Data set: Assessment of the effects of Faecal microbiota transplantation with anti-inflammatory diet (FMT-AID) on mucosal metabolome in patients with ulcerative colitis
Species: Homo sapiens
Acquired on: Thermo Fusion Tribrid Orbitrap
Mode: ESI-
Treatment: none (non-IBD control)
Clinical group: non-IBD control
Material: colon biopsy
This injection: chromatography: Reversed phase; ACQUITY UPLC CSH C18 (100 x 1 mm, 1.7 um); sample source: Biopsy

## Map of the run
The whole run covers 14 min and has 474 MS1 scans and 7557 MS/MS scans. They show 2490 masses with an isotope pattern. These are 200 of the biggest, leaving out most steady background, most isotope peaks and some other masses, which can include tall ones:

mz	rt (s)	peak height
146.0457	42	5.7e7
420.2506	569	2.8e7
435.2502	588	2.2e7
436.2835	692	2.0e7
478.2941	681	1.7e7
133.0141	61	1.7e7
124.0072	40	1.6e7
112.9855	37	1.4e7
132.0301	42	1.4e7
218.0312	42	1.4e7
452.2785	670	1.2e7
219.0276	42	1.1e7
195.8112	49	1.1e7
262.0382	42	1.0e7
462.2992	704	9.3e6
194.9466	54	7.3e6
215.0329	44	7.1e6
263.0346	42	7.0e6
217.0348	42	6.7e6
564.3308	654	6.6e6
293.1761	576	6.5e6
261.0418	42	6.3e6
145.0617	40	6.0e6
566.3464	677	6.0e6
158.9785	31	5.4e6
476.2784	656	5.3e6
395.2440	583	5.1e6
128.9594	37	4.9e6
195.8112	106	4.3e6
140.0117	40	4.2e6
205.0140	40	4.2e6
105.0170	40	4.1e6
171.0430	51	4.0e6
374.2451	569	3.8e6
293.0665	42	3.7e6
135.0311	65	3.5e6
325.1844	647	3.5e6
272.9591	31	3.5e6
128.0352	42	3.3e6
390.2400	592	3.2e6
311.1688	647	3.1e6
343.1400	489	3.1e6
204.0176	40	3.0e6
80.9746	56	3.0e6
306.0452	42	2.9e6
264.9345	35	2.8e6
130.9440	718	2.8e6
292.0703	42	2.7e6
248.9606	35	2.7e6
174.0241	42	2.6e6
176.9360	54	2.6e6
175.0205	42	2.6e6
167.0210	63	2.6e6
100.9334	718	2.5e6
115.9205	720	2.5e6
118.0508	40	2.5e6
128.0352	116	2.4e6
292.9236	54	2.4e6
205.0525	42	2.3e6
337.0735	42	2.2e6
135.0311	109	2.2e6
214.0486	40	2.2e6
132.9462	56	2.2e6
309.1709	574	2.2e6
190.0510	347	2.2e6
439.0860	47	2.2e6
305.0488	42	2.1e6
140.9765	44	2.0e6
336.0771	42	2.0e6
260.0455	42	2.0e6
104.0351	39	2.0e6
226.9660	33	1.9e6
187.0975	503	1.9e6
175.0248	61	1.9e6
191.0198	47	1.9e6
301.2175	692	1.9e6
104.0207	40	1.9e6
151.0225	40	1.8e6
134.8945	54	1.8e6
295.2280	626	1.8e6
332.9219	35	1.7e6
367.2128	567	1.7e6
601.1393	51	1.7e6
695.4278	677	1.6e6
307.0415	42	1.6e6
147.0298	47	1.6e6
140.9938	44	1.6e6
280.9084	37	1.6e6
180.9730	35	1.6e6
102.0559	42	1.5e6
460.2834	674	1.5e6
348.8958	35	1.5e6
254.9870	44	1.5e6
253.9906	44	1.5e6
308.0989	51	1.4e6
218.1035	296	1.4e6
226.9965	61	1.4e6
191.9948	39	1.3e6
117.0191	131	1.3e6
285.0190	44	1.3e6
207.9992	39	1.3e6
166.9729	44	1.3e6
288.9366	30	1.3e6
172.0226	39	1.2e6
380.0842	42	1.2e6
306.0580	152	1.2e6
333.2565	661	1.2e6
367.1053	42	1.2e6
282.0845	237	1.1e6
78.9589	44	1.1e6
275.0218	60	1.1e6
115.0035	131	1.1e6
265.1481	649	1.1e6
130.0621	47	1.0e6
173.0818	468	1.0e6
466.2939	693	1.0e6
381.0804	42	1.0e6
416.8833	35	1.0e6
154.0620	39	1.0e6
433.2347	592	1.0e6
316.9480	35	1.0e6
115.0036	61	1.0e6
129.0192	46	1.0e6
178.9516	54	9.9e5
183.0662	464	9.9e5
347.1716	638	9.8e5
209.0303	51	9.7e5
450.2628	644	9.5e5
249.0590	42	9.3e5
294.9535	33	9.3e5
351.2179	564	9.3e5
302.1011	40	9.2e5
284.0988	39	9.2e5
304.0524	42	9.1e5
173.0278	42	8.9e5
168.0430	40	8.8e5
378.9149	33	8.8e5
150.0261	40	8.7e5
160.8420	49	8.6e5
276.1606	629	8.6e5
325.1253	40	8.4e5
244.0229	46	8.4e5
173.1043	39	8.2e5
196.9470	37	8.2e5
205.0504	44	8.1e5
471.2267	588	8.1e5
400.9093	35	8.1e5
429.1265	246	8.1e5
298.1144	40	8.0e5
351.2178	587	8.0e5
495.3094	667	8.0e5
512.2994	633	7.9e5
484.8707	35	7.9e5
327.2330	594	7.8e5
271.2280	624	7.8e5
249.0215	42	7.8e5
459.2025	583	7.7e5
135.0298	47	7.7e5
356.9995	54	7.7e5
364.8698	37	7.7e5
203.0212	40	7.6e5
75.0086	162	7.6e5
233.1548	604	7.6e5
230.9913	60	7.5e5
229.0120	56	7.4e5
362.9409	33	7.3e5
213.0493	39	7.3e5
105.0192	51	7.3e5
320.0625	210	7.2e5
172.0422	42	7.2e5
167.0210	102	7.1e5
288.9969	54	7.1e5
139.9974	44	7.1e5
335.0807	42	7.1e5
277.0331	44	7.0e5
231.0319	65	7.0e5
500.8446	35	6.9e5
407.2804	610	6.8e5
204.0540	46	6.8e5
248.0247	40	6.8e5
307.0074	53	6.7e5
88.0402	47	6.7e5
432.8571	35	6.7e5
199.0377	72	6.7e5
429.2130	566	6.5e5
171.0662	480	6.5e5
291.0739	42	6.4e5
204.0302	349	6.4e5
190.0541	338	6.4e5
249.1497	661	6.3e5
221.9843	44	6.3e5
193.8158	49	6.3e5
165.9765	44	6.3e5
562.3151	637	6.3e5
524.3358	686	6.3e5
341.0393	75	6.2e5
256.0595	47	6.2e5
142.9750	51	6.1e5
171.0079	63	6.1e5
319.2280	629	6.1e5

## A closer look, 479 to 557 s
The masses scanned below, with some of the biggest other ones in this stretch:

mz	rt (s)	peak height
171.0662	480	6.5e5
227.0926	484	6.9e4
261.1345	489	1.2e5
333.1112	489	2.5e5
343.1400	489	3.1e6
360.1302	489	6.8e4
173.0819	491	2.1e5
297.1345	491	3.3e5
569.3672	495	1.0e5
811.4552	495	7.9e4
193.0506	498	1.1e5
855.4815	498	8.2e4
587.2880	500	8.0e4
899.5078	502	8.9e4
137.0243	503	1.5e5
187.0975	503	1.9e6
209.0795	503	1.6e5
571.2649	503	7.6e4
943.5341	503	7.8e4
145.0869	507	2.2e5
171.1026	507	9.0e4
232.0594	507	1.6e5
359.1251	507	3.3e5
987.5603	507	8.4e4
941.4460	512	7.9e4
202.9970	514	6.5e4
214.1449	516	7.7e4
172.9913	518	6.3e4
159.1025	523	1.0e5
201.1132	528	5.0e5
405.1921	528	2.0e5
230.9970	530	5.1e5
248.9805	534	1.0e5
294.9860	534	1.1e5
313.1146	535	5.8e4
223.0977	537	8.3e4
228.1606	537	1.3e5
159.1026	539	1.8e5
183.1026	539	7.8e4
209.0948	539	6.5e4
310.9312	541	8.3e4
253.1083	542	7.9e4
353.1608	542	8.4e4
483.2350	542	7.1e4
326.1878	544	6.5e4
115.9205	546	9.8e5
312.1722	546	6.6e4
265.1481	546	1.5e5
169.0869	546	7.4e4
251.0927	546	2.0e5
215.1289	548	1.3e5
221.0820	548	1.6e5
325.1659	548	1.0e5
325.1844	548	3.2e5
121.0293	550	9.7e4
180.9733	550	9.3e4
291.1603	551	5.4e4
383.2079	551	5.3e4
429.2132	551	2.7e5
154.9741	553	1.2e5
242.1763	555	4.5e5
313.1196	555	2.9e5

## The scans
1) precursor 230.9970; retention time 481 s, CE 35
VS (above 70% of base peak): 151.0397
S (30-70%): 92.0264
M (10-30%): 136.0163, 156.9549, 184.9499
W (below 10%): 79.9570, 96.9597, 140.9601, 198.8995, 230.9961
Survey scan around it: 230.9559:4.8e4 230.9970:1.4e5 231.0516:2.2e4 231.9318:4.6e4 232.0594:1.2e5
Likely formula C8H8O6S ([M-H]-, ion C8H7O6S-). Estimated probability 0.99.
Structure candidates for C8H8O6S [M-H]-, most likely first: methyl-4-hydroxybenzoate O-sulfate, COC(=O)c1ccc(OS(=O)(=O)O)cc1 27%; Vanillin-4-sulfate, COc1cc(C=O)ccc1OS(=O)(=O)O 4%; COC(=O)c1cccc(OS(=O)(=O)O)c1 (in silico) 4%; other 65%

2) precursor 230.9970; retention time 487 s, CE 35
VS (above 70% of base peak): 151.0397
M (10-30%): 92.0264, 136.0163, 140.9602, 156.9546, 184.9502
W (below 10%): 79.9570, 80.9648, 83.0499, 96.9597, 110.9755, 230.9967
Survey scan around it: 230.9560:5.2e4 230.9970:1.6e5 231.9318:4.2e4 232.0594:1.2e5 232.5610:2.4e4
Likely formula C8H8O6S ([M-H]-, ion C8H7O6S-). Estimated probability 0.99.
Structure candidates for C8H8O6S [M-H]-, most likely first: methyl-4-hydroxybenzoate O-sulfate, COC(=O)c1ccc(OS(=O)(=O)O)cc1 27%; Vanillin-4-sulfate, COc1cc(C=O)ccc1OS(=O)(=O)O 4%; COC(=O)c1cccc(OS(=O)(=O)O)c1 (in silico) 4%; other 65%

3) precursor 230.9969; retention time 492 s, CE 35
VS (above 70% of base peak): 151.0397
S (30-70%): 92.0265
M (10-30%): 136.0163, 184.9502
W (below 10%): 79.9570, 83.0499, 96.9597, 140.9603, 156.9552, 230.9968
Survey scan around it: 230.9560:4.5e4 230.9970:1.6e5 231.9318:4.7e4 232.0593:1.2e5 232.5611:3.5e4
Likely formula C8H8O6S ([M-H]-, ion C8H7O6S-). Estimated probability 0.99.
Structure candidates for C8H8O6S [M-H]-, most likely first: methyl-4-hydroxybenzoate O-sulfate, COC(=O)c1ccc(OS(=O)(=O)O)cc1 27%; Vanillin-4-sulfate, COc1cc(C=O)ccc1OS(=O)(=O)O 4%; COC(=O)c1cccc(OS(=O)(=O)O)c1 (in silico) 4%; other 65%

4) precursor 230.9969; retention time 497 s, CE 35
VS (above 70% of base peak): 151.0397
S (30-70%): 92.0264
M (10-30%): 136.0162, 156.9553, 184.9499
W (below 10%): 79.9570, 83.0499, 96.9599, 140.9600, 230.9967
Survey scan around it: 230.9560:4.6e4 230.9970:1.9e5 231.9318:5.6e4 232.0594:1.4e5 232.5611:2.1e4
Likely formula C8H8O6S ([M-H]-, ion C8H7O6S-). Estimated probability 0.99.
Structure candidates for C8H8O6S [M-H]-, most likely first: methyl-4-hydroxybenzoate O-sulfate, COC(=O)c1ccc(OS(=O)(=O)O)cc1 27%; Vanillin-4-sulfate, COc1cc(C=O)ccc1OS(=O)(=O)O 4%; COC(=O)c1cccc(OS(=O)(=O)O)c1 (in silico) 4%; other 65%

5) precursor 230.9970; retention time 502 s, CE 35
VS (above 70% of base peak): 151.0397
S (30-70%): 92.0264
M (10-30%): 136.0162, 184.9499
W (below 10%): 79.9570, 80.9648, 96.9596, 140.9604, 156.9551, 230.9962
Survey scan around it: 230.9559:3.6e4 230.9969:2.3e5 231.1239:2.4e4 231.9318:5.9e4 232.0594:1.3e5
Likely formula C8H8O6S ([M-H]-, ion C8H7O6S-). Estimated probability 0.99.
Structure candidates for C8H8O6S [M-H]-, most likely first: methyl-4-hydroxybenzoate O-sulfate, COC(=O)c1ccc(OS(=O)(=O)O)cc1 27%; Vanillin-4-sulfate, COc1cc(C=O)ccc1OS(=O)(=O)O 4%; COC(=O)c1cccc(OS(=O)(=O)O)c1 (in silico) 4%; other 65%

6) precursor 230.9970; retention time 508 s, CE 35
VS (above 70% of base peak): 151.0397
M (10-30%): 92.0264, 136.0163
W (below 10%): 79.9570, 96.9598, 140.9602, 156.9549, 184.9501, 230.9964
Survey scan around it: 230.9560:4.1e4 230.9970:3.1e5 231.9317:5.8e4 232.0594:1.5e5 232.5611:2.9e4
Likely formula C8H8O6S ([M-H]-, ion C8H7O6S-). Estimated probability 0.99.
Structure candidates for C8H8O6S [M-H]-, most likely first: methyl-4-hydroxybenzoate O-sulfate, COC(=O)c1ccc(OS(=O)(=O)O)cc1 27%; Vanillin-4-sulfate, COc1cc(C=O)ccc1OS(=O)(=O)O 4%; COC(=O)c1cccc(OS(=O)(=O)O)c1 (in silico) 4%; other 65%

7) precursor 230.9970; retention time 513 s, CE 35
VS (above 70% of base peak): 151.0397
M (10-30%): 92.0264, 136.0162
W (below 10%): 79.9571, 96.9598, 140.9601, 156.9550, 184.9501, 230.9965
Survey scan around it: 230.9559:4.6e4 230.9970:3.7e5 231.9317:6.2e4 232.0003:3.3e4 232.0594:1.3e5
Likely formula C8H8O6S ([M-H]-, ion C8H7O6S-). Estimated probability 0.99.
Structure candidates for C8H8O6S [M-H]-, most likely first: methyl-4-hydroxybenzoate O-sulfate, COC(=O)c1ccc(OS(=O)(=O)O)cc1 27%; Vanillin-4-sulfate, COc1cc(C=O)ccc1OS(=O)(=O)O 4%; COC(=O)c1cccc(OS(=O)(=O)O)c1 (in silico) 4%; other 65%

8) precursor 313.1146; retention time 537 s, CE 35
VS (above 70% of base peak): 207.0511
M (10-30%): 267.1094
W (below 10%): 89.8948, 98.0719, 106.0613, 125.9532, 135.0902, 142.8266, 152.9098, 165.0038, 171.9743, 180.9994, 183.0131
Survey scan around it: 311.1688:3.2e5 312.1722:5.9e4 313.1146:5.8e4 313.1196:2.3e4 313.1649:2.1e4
Precursor loses CH2O2 to 267.1094.

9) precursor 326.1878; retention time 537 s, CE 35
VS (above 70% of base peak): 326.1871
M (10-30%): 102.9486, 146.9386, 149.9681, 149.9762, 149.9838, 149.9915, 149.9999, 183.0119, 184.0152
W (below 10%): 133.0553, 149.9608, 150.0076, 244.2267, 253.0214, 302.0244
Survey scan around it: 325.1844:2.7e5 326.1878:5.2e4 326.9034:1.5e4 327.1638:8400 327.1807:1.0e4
Ion formula C18H29O3S-; adduct and structure open. What was isolated is the M+1 isotope of that ion.

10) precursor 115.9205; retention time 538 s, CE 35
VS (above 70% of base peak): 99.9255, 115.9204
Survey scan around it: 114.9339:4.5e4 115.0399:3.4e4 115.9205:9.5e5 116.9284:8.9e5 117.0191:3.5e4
Likely inorganic or metal-containing ion. Estimated probability 0.65.

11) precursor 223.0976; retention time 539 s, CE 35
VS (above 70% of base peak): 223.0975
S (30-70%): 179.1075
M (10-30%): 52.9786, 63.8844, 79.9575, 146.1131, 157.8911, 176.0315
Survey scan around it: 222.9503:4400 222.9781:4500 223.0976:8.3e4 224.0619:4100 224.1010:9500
Precursor loses CO2 to 179.1075. Likely formula C12H16O4 ([M-H]-, ion C12H15O4-).

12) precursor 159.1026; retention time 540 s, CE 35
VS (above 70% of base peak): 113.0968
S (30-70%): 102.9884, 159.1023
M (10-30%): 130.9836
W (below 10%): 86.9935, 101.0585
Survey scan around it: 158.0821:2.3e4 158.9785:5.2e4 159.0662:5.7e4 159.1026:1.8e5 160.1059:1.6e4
Precursor loses CH2O2 to 113.0968. Tentative composition C8H15O3-. Estimated probability 0.80.

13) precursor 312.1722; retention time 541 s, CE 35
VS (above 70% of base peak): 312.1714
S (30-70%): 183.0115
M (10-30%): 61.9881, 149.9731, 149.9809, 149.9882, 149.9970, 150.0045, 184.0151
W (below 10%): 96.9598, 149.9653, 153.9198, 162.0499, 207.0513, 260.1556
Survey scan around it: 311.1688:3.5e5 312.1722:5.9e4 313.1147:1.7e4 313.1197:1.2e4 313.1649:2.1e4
Ion formula C17H27O3S-; adduct and structure open. What was isolated is the M+1 isotope of that ion.

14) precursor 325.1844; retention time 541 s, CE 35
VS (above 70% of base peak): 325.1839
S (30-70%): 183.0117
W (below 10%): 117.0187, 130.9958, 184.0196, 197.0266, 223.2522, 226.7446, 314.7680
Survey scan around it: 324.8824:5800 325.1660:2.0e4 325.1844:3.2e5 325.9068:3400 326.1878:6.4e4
Likely formula C18H30O3S ([M-H]-, ion C18H29O3S-). Estimated probability 0.93. Likely class: Benzene and substituted derivatives. A better scan would help confirm this.
Structure candidates for C18H30O3S [M-H]-, most likely first: 4-dodecan-3-ylbenzenesulfonic acid, CCCCCCCCCC(CC)c1ccc(S(=O)(=O)O)cc1 16%; 4-dodecan-6-ylbenzenesulfonic acid, CCCCCCC(CCCCC)c1ccc(S(=O)(=O)O)cc1 11%; 4-dodecan-2-ylbenzenesulfonic acid, CCCCCCCCCCC(C)c1ccc(S(=O)(=O)O)cc1 6%; Dodecylbenzenesulfonic acid, CCCCCCCCCCCCc1ccc(S(=O)(=O)O)cc1 5%; other 62%

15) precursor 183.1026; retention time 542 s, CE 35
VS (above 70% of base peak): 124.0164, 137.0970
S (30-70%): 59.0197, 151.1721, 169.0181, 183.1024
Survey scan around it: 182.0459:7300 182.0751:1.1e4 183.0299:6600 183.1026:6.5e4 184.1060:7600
Precursor loses CH2O2 to 137.0970. Ion formula C10H15O3-; adduct and structure open.

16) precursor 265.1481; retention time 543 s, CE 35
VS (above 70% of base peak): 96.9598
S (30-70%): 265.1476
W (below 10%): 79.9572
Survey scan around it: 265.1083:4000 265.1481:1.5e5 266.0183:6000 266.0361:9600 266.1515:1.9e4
Likely Dodecyl sulfate, CCCCCCCCCCCCOS(=O)(=O)O or a close isomer (C12H26O4S, [M-H]-). Estimated probability 0.73. Likely class: Organic sulfuric acids and derivatives.

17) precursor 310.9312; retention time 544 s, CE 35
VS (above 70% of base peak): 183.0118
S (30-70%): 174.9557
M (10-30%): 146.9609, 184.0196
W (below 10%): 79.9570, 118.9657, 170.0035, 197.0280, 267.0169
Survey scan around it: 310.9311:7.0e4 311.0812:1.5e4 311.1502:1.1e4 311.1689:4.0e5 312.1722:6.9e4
Likely inorganic or metal-containing ion. A better scan would help confirm this. Estimated probability 0.78. The spectrum may be mixed.

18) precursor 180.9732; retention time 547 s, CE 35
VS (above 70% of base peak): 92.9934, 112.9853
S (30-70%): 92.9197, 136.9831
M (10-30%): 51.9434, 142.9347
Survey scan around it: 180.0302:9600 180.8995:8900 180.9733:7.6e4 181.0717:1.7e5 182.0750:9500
Precursor loses CO2 to 136.9831. Likely Trifluoroacetic acid, O=C(O)C(F)(F)F (C2HF3O2, [M-H+HCOONa]-). This ion alone may not settle the call. Estimated probability 0.71. The spectrum may be mixed.

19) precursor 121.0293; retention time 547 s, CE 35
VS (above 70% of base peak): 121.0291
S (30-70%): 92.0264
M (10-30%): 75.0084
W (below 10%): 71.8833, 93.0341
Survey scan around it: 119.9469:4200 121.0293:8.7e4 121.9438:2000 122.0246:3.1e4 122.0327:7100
Precursor loses CO to 93.0341. [M-H]- of C7H6O2; a weak lead is 4-hydroxybenzaldehyde, O=Cc1ccc(O)cc1 or something close to it. Estimated probability 0.64. Likely class: Organooxygen compounds.
Structure candidates for C7H6O2 [M-H]-, most likely first: 4-hydroxybenzaldehyde, O=Cc1ccc(O)cc1 49%; 3-Hydroxybenzaldehyde, O=Cc1cccc(O)c1 18%; 3-(hydroxymethylidene)cyclopenta-1,4-diene-1-carbaldehyde, O=CC1=CC(=CO)C=C1 4%; other 29%

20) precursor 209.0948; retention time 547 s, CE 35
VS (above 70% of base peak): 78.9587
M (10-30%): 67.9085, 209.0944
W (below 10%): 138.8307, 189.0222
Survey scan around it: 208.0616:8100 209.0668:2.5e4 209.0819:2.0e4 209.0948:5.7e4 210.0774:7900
Likely formula C8H19O4P ([M-H]-, ion C8H18O4P-). Estimated probability 0.90. Likely class: Organic phosphoric acids and derivatives.
Structure candidates for C8H19O4P [M-H]-, most likely first: Octyl dihydrogen phosphate, CCCCCCCCOP(=O)(O)O 14%; Di-n-butyl phosphate, CCCCOP(=O)(O)OCCCC 6%; other 80%

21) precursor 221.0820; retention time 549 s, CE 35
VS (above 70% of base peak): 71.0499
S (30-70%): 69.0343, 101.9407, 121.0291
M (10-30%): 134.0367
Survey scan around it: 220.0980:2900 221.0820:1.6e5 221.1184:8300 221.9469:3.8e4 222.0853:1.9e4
[M-H]- of C12H14O4; best candidate, uncertain: Monobutyl phthalate, CCCCOC(=O)c1ccccc1C(=O)O. Estimated probability 0.68. Likely class: Benzene and substituted derivatives.
Structure candidates for C12H14O4 [M-H]-, most likely first: Monobutyl phthalate, CCCCOC(=O)c1ccccc1C(=O)O 68%; 7-butoxy-3-hydroxy-3H-2-benzofuran-1-one, CCCCOc1cccc2c1C(=O)OC2O 8%; Diethyl phthalate, CCOC(=O)c1ccccc1C(=O)OCC 4%; other 20%

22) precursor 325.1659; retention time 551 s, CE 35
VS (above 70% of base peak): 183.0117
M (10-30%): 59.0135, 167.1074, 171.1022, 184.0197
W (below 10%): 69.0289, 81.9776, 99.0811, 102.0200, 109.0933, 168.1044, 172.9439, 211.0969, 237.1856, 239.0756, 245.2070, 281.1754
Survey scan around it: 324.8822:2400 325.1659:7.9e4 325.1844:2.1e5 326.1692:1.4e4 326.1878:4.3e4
Tentative composition C17H25O6-. The spectrum may be mixed.

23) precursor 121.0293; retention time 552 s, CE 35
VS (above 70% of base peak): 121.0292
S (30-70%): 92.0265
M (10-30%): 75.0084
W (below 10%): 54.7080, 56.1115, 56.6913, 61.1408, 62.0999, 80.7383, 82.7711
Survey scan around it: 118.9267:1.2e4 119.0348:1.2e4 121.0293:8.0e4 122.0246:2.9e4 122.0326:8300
[M-H]- of C7H6O2; a weak lead is 4-hydroxybenzaldehyde, O=Cc1ccc(O)cc1 or something close to it.

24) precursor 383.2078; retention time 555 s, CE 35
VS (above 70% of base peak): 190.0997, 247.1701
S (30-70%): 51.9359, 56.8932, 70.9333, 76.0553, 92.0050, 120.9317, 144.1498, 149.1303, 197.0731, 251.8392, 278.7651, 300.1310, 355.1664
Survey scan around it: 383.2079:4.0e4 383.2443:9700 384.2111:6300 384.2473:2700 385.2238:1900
Tentative composition C20H31O7-. This ion alone may not settle the call. Some main peaks are unassigned, so the spectrum may be mixed.

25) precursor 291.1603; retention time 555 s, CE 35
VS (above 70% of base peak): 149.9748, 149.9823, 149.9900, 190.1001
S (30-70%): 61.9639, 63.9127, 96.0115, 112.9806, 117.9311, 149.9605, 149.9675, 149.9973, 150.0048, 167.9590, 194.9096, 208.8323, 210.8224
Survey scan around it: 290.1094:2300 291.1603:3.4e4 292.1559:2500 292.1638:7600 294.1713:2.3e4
Tentative composition C17H23O4-. Some main peaks are unassigned, so the spectrum may be mixed.

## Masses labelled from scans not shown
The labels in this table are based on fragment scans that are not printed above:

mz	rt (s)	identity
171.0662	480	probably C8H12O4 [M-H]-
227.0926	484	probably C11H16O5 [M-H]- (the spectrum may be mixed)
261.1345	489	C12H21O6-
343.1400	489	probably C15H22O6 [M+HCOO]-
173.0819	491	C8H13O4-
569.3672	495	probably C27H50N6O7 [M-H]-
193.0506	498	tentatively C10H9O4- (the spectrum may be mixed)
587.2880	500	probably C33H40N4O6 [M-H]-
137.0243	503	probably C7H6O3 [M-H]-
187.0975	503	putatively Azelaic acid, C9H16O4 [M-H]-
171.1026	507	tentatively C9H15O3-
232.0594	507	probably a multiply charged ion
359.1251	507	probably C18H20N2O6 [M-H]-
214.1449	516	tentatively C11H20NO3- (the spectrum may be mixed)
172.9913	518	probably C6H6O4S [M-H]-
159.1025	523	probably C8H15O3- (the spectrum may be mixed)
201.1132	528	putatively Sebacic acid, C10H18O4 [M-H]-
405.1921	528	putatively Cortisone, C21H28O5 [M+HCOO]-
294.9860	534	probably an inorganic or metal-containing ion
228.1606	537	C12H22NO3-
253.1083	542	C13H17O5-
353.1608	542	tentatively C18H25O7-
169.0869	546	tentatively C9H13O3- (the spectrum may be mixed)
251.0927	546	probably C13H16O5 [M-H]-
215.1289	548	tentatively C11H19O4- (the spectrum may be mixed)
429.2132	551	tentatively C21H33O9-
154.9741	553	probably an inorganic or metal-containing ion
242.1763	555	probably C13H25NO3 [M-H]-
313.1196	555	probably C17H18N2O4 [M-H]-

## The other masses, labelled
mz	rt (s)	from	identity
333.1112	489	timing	probably [M+Cl]- of the molecule that gives 343.1400 (C15H22O6)
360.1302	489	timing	probably [M+NO3]- of the molecule that gives 343.1400 (C15H22O6)
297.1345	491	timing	probably [M-H]- of the molecule that gives 343.1400 (C15H22O6)
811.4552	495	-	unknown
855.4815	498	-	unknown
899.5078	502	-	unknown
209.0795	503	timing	probably [M+Na-2H]- of the molecule that gives 187.0975 (putatively Azelaic acid)
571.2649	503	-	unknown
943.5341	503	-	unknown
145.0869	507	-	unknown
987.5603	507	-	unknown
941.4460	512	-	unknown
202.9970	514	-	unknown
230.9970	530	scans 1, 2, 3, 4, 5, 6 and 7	probably C8H8O6S [M-H]-
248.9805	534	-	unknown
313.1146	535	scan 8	unknown
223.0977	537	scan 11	probably C12H16O4 [M-H]-
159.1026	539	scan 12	tentatively C8H15O3-
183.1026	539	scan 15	probably C10H15O3-
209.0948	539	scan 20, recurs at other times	probably C8H19O4P [M-H]- (perhaps background, or a peak's tail)
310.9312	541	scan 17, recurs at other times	probably an inorganic or metal-containing ion (perhaps background, or a peak's tail)
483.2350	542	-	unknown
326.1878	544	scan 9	perhaps an isotope peak of C18H29O3S-
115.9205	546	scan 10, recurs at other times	probably an inorganic or metal-containing ion (perhaps background, or a peak's tail)
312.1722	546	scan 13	perhaps an isotope peak of C17H27O3S-
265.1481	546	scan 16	likely Dodecyl sulfate or an isomer, C12H26O4S [M-H]-, usually a lab contaminant
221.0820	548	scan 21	tentatively Monobutyl phthalate, C12H14O4 [M-H]-, usually a lab contaminant
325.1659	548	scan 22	tentatively C17H25O6- (the spectrum may be mixed)
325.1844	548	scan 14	probably C18H30O3S [M-H]-
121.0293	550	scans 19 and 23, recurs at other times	tentatively 4-hydroxybenzaldehyde or an isomer, C7H6O2 [M-H]- (perhaps background, or a peak's tail)
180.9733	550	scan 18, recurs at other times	likely Trifluoroacetic acid, C2HF3O2 [M-H+HCOONa]- (the spectrum may be mixed), usually a lab contaminant (perhaps background, or a peak's tail)
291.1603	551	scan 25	tentatively C17H23O4- (the spectrum may be mixed)
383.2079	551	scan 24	tentatively C20H31O7- (the spectrum may be mixed)

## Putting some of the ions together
- At 489 s, 4 masses probably come from one molecule, C15H22O6: 343.1400 [M+HCOO]-, 297.1345 [M-H]-, 333.1112 [M+Cl]- and 360.1302 [M+NO3]-.
- At 503 s, 2 masses probably come from one molecule, putatively Azelaic acid (C9H16O4): 187.0975 [M-H]- and 209.0795 [M+Na-2H]-.